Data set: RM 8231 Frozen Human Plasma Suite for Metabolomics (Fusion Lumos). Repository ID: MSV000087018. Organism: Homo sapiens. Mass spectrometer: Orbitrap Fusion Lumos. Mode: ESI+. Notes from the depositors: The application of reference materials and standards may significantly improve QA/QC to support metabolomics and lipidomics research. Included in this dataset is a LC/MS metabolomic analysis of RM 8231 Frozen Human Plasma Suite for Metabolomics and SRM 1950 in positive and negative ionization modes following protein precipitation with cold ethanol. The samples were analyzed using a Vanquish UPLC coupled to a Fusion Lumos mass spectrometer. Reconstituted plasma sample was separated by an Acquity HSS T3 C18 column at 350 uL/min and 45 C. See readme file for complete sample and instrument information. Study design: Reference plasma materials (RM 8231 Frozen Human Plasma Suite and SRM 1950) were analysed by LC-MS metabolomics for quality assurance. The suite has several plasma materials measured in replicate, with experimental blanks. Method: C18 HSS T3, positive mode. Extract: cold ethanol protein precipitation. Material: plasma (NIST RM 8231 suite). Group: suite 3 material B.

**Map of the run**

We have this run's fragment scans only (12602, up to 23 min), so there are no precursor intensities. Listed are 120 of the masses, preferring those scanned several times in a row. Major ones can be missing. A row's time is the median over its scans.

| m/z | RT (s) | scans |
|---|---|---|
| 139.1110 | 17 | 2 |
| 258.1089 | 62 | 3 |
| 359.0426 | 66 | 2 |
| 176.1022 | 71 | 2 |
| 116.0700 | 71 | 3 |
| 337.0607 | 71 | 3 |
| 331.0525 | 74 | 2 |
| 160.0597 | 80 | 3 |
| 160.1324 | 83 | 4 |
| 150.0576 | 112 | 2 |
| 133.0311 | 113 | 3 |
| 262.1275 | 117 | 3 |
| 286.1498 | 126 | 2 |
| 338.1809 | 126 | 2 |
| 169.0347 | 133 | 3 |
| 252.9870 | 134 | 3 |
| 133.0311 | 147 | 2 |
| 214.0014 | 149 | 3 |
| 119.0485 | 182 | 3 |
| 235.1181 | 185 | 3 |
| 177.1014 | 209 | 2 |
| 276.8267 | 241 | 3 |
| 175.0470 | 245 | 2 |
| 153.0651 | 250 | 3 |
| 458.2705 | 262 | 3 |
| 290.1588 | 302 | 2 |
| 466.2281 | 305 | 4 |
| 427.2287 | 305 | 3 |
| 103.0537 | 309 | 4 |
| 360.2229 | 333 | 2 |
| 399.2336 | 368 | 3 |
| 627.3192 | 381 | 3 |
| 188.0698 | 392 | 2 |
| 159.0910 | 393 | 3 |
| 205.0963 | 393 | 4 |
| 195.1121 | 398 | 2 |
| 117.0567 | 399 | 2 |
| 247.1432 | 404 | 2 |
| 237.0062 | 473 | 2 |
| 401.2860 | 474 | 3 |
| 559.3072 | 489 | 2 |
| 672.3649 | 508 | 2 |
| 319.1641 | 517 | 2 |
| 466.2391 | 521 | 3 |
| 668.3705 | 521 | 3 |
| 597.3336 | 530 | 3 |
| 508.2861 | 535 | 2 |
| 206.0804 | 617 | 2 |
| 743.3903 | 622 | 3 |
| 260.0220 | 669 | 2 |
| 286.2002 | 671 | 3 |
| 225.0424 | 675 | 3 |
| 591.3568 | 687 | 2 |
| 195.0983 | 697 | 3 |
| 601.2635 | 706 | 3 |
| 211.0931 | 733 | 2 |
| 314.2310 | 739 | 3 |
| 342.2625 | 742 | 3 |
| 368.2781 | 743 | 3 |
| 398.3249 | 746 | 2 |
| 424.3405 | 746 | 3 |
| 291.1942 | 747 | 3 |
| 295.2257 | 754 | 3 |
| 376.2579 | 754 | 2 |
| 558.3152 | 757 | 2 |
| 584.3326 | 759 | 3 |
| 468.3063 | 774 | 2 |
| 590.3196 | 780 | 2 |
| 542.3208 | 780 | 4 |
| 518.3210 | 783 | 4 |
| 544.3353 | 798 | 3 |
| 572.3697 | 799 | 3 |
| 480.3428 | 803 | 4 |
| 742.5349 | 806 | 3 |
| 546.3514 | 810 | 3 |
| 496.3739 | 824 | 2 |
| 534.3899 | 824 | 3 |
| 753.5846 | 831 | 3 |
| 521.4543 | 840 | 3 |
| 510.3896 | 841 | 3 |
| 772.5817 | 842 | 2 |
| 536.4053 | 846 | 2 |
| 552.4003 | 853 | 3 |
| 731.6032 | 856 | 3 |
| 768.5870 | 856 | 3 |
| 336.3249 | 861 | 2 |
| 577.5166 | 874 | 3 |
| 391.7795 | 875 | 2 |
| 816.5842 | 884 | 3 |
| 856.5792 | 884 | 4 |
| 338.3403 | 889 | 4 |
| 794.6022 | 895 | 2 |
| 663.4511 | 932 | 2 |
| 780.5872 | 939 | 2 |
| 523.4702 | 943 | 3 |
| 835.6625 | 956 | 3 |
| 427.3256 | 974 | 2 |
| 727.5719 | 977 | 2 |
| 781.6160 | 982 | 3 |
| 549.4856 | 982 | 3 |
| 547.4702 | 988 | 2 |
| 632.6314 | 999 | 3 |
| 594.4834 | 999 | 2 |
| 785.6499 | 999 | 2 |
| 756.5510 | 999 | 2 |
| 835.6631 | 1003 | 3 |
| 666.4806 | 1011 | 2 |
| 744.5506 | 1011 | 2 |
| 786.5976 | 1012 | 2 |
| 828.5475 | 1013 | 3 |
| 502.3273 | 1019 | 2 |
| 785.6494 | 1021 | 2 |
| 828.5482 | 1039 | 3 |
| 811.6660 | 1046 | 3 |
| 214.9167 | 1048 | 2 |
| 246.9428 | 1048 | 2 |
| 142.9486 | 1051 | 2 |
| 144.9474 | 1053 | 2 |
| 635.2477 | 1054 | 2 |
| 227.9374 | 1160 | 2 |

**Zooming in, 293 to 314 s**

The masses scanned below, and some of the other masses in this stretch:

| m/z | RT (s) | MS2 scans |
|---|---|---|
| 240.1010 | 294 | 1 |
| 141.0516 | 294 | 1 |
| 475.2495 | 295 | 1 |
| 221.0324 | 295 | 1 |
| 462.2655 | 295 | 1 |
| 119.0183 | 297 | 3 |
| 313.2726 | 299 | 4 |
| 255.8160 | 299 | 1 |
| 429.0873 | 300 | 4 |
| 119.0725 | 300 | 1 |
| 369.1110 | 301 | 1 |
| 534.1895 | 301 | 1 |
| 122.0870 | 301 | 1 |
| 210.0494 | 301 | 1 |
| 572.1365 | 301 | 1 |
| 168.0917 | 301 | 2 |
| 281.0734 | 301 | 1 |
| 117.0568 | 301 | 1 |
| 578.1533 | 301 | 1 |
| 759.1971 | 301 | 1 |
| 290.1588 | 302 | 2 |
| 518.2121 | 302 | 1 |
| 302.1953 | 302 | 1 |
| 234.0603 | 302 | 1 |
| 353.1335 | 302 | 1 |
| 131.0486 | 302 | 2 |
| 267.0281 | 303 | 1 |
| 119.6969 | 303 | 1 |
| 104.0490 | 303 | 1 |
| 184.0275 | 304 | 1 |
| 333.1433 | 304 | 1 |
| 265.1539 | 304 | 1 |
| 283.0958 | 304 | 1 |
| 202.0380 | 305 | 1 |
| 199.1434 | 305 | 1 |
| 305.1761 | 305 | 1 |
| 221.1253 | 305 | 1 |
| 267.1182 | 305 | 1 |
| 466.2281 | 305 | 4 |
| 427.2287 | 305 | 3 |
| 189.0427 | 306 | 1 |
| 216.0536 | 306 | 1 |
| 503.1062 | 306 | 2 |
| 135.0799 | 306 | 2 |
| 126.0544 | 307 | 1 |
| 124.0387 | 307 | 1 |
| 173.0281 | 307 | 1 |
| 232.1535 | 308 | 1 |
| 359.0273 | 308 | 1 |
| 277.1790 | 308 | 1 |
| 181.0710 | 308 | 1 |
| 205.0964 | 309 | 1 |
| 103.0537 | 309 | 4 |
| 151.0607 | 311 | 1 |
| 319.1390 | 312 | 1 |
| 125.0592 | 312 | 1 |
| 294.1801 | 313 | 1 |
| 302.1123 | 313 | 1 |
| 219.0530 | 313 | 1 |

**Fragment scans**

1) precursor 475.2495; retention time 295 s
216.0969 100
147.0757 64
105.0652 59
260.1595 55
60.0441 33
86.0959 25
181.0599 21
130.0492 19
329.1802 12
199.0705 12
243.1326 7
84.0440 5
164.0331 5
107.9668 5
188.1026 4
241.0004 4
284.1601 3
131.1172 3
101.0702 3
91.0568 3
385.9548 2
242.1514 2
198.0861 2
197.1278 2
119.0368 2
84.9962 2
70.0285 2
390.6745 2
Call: C19H35N6O8+; most likely C19H34N6O8 as [M+H]+. No structure assigned. Confidence 0.99.
Structure candidates for C19H34N6O8 [M+H]+, most likely first: CC(C)CC(NC(=O)C(CCC(N)=O)NC(=O)C(N)CO)C(=O)NC(CCC(N)=O)C(=O)O (in silico) 15% | CCC(C)C(NC(=O)C(CCC(N)=O)NC(=O)C(N)CO)C(=O)NC(CCC(N)=O)C(=O)O (in silico) 6% | none of these 79%
Peaks: m/z 329.1802 C14H25N4O5+ | m/z 216.0969 C8H14N3O4+ | m/z 181.0599 C8H9N2O3+ | m/z 164.0331 C8H6NO3+ | m/z 147.0757 C5H11N2O3+ | m/z 130.0492 C5H8NO3+ | m/z 105.0652 C3H9N2O2+ | m/z 86.0959 C5H12N+ | m/z 84.0440 C4H6NO+ | m/z 60.0441 C2H6NO+

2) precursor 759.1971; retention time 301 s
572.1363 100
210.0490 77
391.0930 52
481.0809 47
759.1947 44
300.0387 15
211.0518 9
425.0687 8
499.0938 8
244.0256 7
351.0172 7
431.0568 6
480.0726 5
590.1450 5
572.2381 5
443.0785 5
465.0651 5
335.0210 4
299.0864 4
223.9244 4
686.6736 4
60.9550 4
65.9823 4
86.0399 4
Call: Level 4: C23H44N4O20PS+.

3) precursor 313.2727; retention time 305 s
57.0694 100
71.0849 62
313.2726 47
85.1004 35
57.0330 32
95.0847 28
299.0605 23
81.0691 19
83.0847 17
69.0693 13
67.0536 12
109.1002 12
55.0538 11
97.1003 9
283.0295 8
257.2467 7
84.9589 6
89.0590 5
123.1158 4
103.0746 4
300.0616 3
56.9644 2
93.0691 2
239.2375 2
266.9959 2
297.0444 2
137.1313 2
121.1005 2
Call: Composition C19H37O3+; not identified further. Confidence 1.00.
Peaks: m/z 313.2726 C19H37O3+ precursor | m/z 123.1158 C9H15+ | m/z 109.1002 C8H13+ | m/z 97.1003 C7H13+ | m/z 95.0847 C7H11+ | m/z 85.1004 C6H13+ | m/z 83.0847 C6H11+ | m/z 81.0691 C6H9+ | m/z 71.0849 C5H11+ | m/z 69.0693 C5H9+ | m/z 67.0536 C5H7+ | m/z 57.0694 C4H9+ | m/z 57.0330 C3H5O+ | m/z 55.0538 C4H7+

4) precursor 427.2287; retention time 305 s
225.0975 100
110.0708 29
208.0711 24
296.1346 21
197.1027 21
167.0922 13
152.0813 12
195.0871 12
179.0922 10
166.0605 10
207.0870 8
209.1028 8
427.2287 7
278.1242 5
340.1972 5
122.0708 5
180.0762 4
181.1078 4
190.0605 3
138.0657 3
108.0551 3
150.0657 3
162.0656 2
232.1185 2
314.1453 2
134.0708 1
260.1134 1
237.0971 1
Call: C18H31N6O6+; most likely C18H30N6O6 as [M+H]+. No structure assigned. Confidence 1.00.
Structure candidates for C18H30N6O6 [M+H]+, most likely first: CC(C)CC(NC(=O)C(C)NC(=O)C(Cc1cnc[nH]1)NC(=O)C(N)CO)C(=O)O (in silico) 9% | CCC(C)C(NC(=O)C(C)NC(=O)C(Cc1cnc[nH]1)NC(=O)C(N)CO)C(=O)O (in silico) 3% | none of these 88%
Peaks: m/z 427.2287 C18H31N6O6+ precursor | m/z 296.1346 C14H20N2O5+• | m/z 225.0975 C11H15NO4+• | m/z 208.0711 C11H12O4+• | m/z 197.1027 C8H13N4O2+ | m/z 195.0871 C8H11N4O2+ | m/z 181.1078 C8H13N4O+ | m/z 180.0762 C8H10N3O2+ | m/z 179.0922 C8H11N4O+ | m/z 167.0922 C7H11N4O+ | m/z 166.0605 C7H8N3O2+ | m/z 152.0813 C7H10N3O+ | m/z 122.0708 C6H8N3+ | m/z 110.0708 C5H8N3+

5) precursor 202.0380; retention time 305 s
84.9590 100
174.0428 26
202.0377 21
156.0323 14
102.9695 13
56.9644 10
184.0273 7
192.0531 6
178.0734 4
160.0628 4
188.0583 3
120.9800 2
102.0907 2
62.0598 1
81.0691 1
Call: Likely calcium adduct ion: CaC6H12NO4+. Confidence 0.93.

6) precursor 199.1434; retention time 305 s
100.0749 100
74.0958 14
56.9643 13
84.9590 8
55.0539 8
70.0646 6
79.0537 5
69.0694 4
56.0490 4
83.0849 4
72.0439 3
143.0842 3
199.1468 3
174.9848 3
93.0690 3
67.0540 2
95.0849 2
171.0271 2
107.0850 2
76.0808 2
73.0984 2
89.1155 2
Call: Composition C10H19N2O2+; not identified further. Confidence 0.99.
Peaks: m/z 100.0749 C5H10NO+ (C5H9NO lost) | m/z 79.0537 C6H7+ | m/z 74.0958 C4H12N+ | m/z 70.0646 C4H8N+ | m/z 69.0694 C5H9+ | m/z 56.0490 C3H6N+ | m/z 55.0539 C4H7+

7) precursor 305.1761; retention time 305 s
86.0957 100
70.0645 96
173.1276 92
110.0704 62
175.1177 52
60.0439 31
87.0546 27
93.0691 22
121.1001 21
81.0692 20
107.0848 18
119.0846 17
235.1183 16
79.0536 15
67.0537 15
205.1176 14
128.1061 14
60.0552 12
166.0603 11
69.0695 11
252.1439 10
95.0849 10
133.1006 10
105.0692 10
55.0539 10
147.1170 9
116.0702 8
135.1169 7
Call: Fragments with one fitting formula: 133.1006 C10H13+, 121.1001 C9H13+, 119.0846 C9H11+, 110.0704 C5H8N3+, 107.0848 C8H11+, 105.0692 C8H9+, 95.0849 C7H11+, 93.0691 C7H9+, 87.0546 C3H7N2O+, 86.0957 C5H12N+, 81.0692 C6H9+, 79.0536 C6H7+, 70.0645 C4H8N+, 69.0695 C5H9+, 67.0537 C5H7+, 60.0439 C2H6NO+, 55.0539 C4H7+.

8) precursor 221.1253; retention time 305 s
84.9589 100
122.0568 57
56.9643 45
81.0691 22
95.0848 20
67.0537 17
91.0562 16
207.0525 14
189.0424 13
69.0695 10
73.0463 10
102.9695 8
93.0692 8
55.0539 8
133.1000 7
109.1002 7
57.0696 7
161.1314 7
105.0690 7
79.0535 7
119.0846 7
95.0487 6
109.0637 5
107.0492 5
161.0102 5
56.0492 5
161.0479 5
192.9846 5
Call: Ion formula probably C10H18N2NaO2+. Some main peaks are unassigned, so the spectrum may be mixed.

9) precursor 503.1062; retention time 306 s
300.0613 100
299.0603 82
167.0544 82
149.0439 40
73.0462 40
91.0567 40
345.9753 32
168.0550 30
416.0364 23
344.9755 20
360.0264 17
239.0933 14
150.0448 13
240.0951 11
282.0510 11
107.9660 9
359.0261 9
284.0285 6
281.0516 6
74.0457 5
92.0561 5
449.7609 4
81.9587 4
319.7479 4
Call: Likely siloxane background ion. Confidence 0.95.

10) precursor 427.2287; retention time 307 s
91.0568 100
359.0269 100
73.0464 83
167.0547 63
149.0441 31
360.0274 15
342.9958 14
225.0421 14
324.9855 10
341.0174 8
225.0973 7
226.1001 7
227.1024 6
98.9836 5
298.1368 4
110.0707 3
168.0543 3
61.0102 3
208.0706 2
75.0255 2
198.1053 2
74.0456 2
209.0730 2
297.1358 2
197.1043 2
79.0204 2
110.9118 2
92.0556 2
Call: Likely siloxane background ion. Confidence 0.95.

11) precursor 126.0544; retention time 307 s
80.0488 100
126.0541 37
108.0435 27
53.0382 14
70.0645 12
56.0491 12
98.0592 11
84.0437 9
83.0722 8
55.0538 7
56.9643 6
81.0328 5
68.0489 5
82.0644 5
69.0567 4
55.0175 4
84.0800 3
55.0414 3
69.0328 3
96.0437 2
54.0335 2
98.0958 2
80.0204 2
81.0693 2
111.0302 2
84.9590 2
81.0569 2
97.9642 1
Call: C6H8NO2+; most likely C6H7NO2 as [M+H]+. No structure assigned. Confidence 0.89.
Structure candidates for C6H7NO2 [M+H]+, most likely first: 4-Aminocatechol, Nc1ccc(O)c(O)c1 6% | 3-aminobenzene-1,2-diol, Nc1cccc(O)c1O 3% | 4-aminobenzene-1,3-diol, Nc1ccc(O)cc1O 3% | none of these 88%
Peaks: m/z 126.0541 C6H8NO2+ precursor | m/z 108.0435 C6H6NO+ (H2O lost) | m/z 98.0592 C5H8NO+ (CO lost) | m/z 84.0437 C4H6NO+ (C2H2O lost) | m/z 82.0644 C5H8N+ (CO2 lost) | m/z 81.0328 C5H5O+ (CH3NO lost) | m/z 80.0488 C5H6N+ (CH2O2 lost) | m/z 70.0645 C4H8N+ (C2O2 lost) | m/z 68.0489 C4H6N+ (C2H2O2 lost) | m/z 56.0491 C3H6N+ (C3H2O2 lost) | m/z 55.0538 C4H7+ (C2HNO2 lost) | m/z 53.0382 C4H5+ (C2H3NO2 lost)

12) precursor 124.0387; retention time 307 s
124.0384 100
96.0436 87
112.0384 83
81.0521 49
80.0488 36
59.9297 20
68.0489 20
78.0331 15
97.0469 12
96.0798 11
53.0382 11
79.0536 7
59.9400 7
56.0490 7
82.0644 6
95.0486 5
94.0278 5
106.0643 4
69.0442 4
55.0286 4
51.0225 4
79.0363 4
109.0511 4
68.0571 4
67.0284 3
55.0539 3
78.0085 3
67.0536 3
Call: C6H6NO2+; most likely C6H5NO2 as [M+H]+. No structure assigned. Confidence 0.80.
Peaks: m/z 124.0384 C6H6NO2+ precursor | m/z 96.0436 C5H6NO+ (CO lost) | m/z 94.0278 C5H4NO+ (CH2O lost) | m/z 80.0488 C5H6N+ (CO2 lost) | m/z 78.0331 C5H4N+ (CH2O2 lost) | m/z 68.0489 C4H6N+ (C2O2 lost) | m/z 53.0382 C4H5+ (C2HNO2 lost) | m/z 51.0225 C4H3+ (C2H3NO2 lost)

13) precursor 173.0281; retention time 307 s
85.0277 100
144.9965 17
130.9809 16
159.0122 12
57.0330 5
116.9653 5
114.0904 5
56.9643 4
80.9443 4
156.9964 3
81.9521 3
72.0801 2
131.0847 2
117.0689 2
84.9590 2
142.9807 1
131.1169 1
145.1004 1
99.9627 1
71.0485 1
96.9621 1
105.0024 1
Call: Likely inorganic or metal-containing ion. A better scan would help confirm this. Confidence 0.78.

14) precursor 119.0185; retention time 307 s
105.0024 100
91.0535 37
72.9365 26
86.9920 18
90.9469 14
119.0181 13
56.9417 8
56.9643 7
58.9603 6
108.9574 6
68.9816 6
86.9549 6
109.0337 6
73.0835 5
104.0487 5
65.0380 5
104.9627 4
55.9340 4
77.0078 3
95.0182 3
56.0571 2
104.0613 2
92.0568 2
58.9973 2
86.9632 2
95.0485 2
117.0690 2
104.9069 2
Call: Likely magnesium adduct ion: MgC2H7O4+. Confidence 0.87.

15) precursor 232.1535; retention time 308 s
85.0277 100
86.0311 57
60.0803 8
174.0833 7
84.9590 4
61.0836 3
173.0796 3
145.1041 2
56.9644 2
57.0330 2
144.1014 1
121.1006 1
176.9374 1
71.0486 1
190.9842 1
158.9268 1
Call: Lipid CAR 4:0 (C11H21NO4, [M+H]+), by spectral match. Branching and the place of the chain on the backbone are not determined.
Peaks: m/z 173.0796 C8H13O4+ (C3H9N lost) | m/z 144.1014 C7H14NO2+ (C4H8O2 lost) | m/z 85.0277 C4H5O2+ | m/z 71.0486 C4H7O+ | m/z 60.0803 C3H10N+

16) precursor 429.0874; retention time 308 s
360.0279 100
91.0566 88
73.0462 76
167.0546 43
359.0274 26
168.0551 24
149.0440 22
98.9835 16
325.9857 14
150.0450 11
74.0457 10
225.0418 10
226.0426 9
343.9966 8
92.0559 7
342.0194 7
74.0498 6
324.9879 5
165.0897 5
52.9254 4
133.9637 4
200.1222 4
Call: Likely siloxane background ion. A better scan would help confirm this. Confidence 0.93.

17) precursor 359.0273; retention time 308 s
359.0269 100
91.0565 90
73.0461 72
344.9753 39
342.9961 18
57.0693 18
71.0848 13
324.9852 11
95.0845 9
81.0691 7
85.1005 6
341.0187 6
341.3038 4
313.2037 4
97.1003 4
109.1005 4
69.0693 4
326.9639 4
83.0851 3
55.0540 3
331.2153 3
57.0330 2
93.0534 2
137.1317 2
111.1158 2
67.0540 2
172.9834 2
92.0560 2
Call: Fragments with one fitting formula: 95.0845 C7H11+, 85.1005 C6H13+, 81.0691 C6H9+, 71.0848 C5H11+, 57.0693 C4H9+.

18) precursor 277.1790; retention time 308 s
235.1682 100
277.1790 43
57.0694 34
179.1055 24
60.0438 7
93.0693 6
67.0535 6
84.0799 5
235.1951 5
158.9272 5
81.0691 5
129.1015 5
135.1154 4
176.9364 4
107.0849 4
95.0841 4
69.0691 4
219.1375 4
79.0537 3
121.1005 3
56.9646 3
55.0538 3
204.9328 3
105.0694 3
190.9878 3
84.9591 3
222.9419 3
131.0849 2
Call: C17H25O3+; most likely C17H24O3 as [M+H]+. No structure assigned. Confidence 0.78.
Structure candidates for C17H24O3 [M+H]+, most likely first: (2,6-ditert-butyl-4-formylphenyl) acetate, CC(=O)Oc1c(C(C)(C)C)cc(C=O)cc1C(C)(C)C 28% | (2,4-ditert-butyl-6-formylphenyl) acetate, CC(=O)Oc1c(C=O)cc(C(C)(C)C)cc1C(C)(C)C 5% | (3,6-ditert-butyl-2-formylphenyl) acetate, CC(=O)Oc1c(C(C)(C)C)ccc(C(C)(C)C)c1C=O 3% | CC(=O)OC=C1C=C(C(C)(C)C)C(=O)C(C(C)(C)C)=C1 3% | none of these 61%
Peaks: m/z 277.1790 C17H25O3+ precursor | m/z 235.1682 C15H23O2+ (C2H2O lost) | m/z 179.1055 C11H15O2+ (C6H10O lost) | m/z 93.0693 C7H9+ | m/z 81.0691 C6H9+ | m/z 67.0535 C5H7+ | m/z 57.0694 C4H9+

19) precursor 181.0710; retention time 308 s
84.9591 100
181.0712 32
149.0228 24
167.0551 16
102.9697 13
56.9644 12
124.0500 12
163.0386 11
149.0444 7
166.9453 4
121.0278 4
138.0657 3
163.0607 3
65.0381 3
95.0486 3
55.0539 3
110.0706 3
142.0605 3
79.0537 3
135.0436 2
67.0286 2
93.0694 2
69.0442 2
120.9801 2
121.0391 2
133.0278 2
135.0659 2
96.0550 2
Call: Ion formula probably C7H9N4O2+. A better scan would help confirm this. Some main peaks are unassigned, so the spectrum may be mixed.

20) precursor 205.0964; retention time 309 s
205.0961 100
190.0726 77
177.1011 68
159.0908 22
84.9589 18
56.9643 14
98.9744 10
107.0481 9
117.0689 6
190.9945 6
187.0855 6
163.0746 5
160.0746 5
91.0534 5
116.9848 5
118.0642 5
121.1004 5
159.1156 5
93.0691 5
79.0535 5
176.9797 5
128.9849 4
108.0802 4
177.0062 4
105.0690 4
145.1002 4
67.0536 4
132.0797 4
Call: C11H13N2O2+; most likely C11H12N2O2 as [M+H]+. No structure assigned. Confidence 0.94.
Peaks: m/z 205.0961 C11H13N2O2+ precursor | m/z 190.0726 C10H10N2O2+• | m/z 187.0855 C11H11N2O+ (H2O lost) | m/z 177.1011 C10H13N2O+ (CO lost) | m/z 163.0746 C10H11O2+ (CH2N2 lost) | m/z 160.0746 C10H10NO+ (CH3NO lost) | m/z 159.0908 C10H11N2+ (CH2O2 lost) | m/z 132.0797 C9H10N+ (C2H3NO2 lost) | m/z 121.1004 C9H13+ (C2N2O2 lost) | m/z 118.0642 C8H8N+ (C3H5NO2 lost) | m/z 117.0689 C9H9+ (C2H4N2O2 lost) | m/z 108.0802 C7H10N+ (C4H3NO2 lost) | m/z 107.0481 C7H7O+ (C4H6N2O lost) | m/z 105.0690 C8H9+ | m/z 93.0691 C7H9+ | m/z 91.0534 C7H7+ | m/z 79.0535 C6H7+ | m/z 67.0536 C5H7+

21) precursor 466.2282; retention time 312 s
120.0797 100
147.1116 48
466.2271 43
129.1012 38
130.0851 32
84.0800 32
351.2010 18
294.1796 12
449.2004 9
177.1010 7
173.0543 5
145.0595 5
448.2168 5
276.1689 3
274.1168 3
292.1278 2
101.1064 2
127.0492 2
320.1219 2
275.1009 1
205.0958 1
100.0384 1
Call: C21H32N5O7+; most likely C21H31N5O7 as [M+H]+. No structure assigned. Confidence 1.00.
Structure candidates for C21H31N5O7 [M+H]+, most likely first: NCCCCC(NC(=O)C(Cc1ccccc1)NC(=O)CNC(=O)C(N)CC(=O)O)C(=O)O (in silico) 22% | none of these 78%
Peaks: m/z 466.2271 C21H32N5O7+ precursor | m/z 449.2004 C21H29N4O7+ (NH3 lost) | m/z 448.2168 C21H30N5O6+ (H2O lost) | m/z 351.2010 C17H27N4O4+ | m/z 294.1796 C15H24N3O3+ | m/z 177.1010 C10H13N2O+ | m/z 173.0543 C6H9N2O4+ | m/z 147.1116 C6H15N2O2+ | m/z 145.0595 C5H9N2O3+ | m/z 130.0851 C6H12NO2+ | m/z 129.1012 C6H13N2O+ | m/z 120.0797 C8H10N+ | m/z 84.0800 C5H10N+

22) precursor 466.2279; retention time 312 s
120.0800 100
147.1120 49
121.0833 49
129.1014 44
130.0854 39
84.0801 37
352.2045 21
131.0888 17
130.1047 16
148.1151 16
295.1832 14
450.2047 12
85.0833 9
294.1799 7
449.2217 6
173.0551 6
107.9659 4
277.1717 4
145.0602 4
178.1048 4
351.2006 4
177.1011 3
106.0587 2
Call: C21H32N5O7+; most likely C21H31N5O7 as [M+H]+. No structure assigned. Confidence 0.99.
Structure candidates for C21H31N5O7 [M+H]+, most likely first: NCCCCC(NC(=O)C(Cc1ccccc1)NC(=O)CNC(=O)C(N)CC(=O)O)C(=O)O (in silico) 22% | none of these 78%
Peaks: m/z 295.1832 C12H27N2O6+ | m/z 173.0551 C6H9N2O4+ | m/z 147.1120 C6H15N2O2+ | m/z 145.0602 C5H9N2O3+ | m/z 130.0854 C6H12NO2+ | m/z 129.1014 C6H13N2O+ | m/z 120.0800 C8H10N+ | m/z 84.0801 C5H10N+

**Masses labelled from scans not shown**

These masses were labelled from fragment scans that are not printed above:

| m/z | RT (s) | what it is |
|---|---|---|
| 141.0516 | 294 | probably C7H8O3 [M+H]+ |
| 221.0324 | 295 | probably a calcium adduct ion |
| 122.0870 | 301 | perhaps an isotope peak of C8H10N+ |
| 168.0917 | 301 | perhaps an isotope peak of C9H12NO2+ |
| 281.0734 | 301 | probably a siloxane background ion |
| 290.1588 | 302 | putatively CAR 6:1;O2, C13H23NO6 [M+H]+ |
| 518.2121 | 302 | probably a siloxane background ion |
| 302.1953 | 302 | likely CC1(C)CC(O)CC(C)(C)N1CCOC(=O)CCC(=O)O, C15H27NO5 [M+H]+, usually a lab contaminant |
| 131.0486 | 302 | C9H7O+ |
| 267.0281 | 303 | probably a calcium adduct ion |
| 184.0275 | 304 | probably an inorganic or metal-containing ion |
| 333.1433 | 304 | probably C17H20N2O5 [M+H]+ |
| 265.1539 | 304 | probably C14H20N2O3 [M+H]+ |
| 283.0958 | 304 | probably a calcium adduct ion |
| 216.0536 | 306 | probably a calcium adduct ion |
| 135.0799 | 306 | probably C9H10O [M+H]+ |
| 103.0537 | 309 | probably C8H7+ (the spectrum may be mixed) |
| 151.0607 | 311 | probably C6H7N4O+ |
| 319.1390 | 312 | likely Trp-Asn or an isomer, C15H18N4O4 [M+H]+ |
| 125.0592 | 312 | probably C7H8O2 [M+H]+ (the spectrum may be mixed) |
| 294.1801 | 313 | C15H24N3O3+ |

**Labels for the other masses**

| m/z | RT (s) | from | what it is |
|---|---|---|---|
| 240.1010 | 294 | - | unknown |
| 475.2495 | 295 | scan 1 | probably C19H34N6O8 [M+H]+ |
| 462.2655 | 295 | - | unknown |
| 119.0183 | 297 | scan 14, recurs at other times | probably a magnesium adduct ion (perhaps background, or a peak's tail) |
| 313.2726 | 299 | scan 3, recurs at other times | C19H37O3+ (perhaps background, or a peak's tail) |
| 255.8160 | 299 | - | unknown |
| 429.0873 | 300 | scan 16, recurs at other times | probably a siloxane background ion (perhaps background, or a peak's tail) |
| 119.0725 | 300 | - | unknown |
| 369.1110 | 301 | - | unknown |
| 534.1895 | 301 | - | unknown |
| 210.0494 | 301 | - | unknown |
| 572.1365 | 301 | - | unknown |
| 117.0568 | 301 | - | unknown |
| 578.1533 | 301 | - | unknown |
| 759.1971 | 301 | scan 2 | C23H44N4O20PS+ |
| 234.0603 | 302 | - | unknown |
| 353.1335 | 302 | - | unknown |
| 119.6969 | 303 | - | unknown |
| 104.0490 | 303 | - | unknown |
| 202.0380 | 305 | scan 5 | probably a calcium adduct ion |
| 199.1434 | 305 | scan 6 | C10H19N2O2+ |
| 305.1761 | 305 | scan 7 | unknown |
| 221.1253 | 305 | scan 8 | tentatively C10H18N2NaO2+ (the spectrum may be mixed) |
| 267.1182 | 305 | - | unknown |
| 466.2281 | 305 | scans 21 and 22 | probably C21H31N5O7 [M+H]+ |
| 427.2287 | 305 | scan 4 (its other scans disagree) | probably C18H30N6O6 [M+H]+ |
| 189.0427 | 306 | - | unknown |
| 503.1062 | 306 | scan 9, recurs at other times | probably a siloxane background ion (perhaps background, or a peak's tail) |
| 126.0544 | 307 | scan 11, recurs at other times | probably C6H7NO2 [M+H]+ (perhaps background, or a peak's tail) |
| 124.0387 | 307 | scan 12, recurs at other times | probably C6H5NO2 [M+H]+ (perhaps background, or a peak's tail) |
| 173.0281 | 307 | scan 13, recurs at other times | probably an inorganic or metal-containing ion (perhaps background, or a peak's tail) |
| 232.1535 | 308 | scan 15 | putatively CAR 4:0, C11H21NO4 [M+H]+ |
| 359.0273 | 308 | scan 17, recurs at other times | unknown (perhaps background, or a peak's tail) |
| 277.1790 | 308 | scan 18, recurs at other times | probably C17H24O3 [M+H]+ (perhaps background, or a peak's tail) |
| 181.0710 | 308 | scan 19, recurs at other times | tentatively C7H9N4O2+ (the spectrum may be mixed) (perhaps background, or a peak's tail) |
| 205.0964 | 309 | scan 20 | probably C11H12N2O2 [M+H]+ |
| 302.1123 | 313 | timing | probably [M+H-NH3]+ of the molecule that gives 319.1390 (likely Trp-Asn or an isomer) |
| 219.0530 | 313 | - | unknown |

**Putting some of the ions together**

- At 312 s, 2 masses probably come from one molecule, likely Trp-Asn or an isomer (C15H18N4O4): 319.1390 [M+H]+ and 302.1123 [M+H-NH3]+.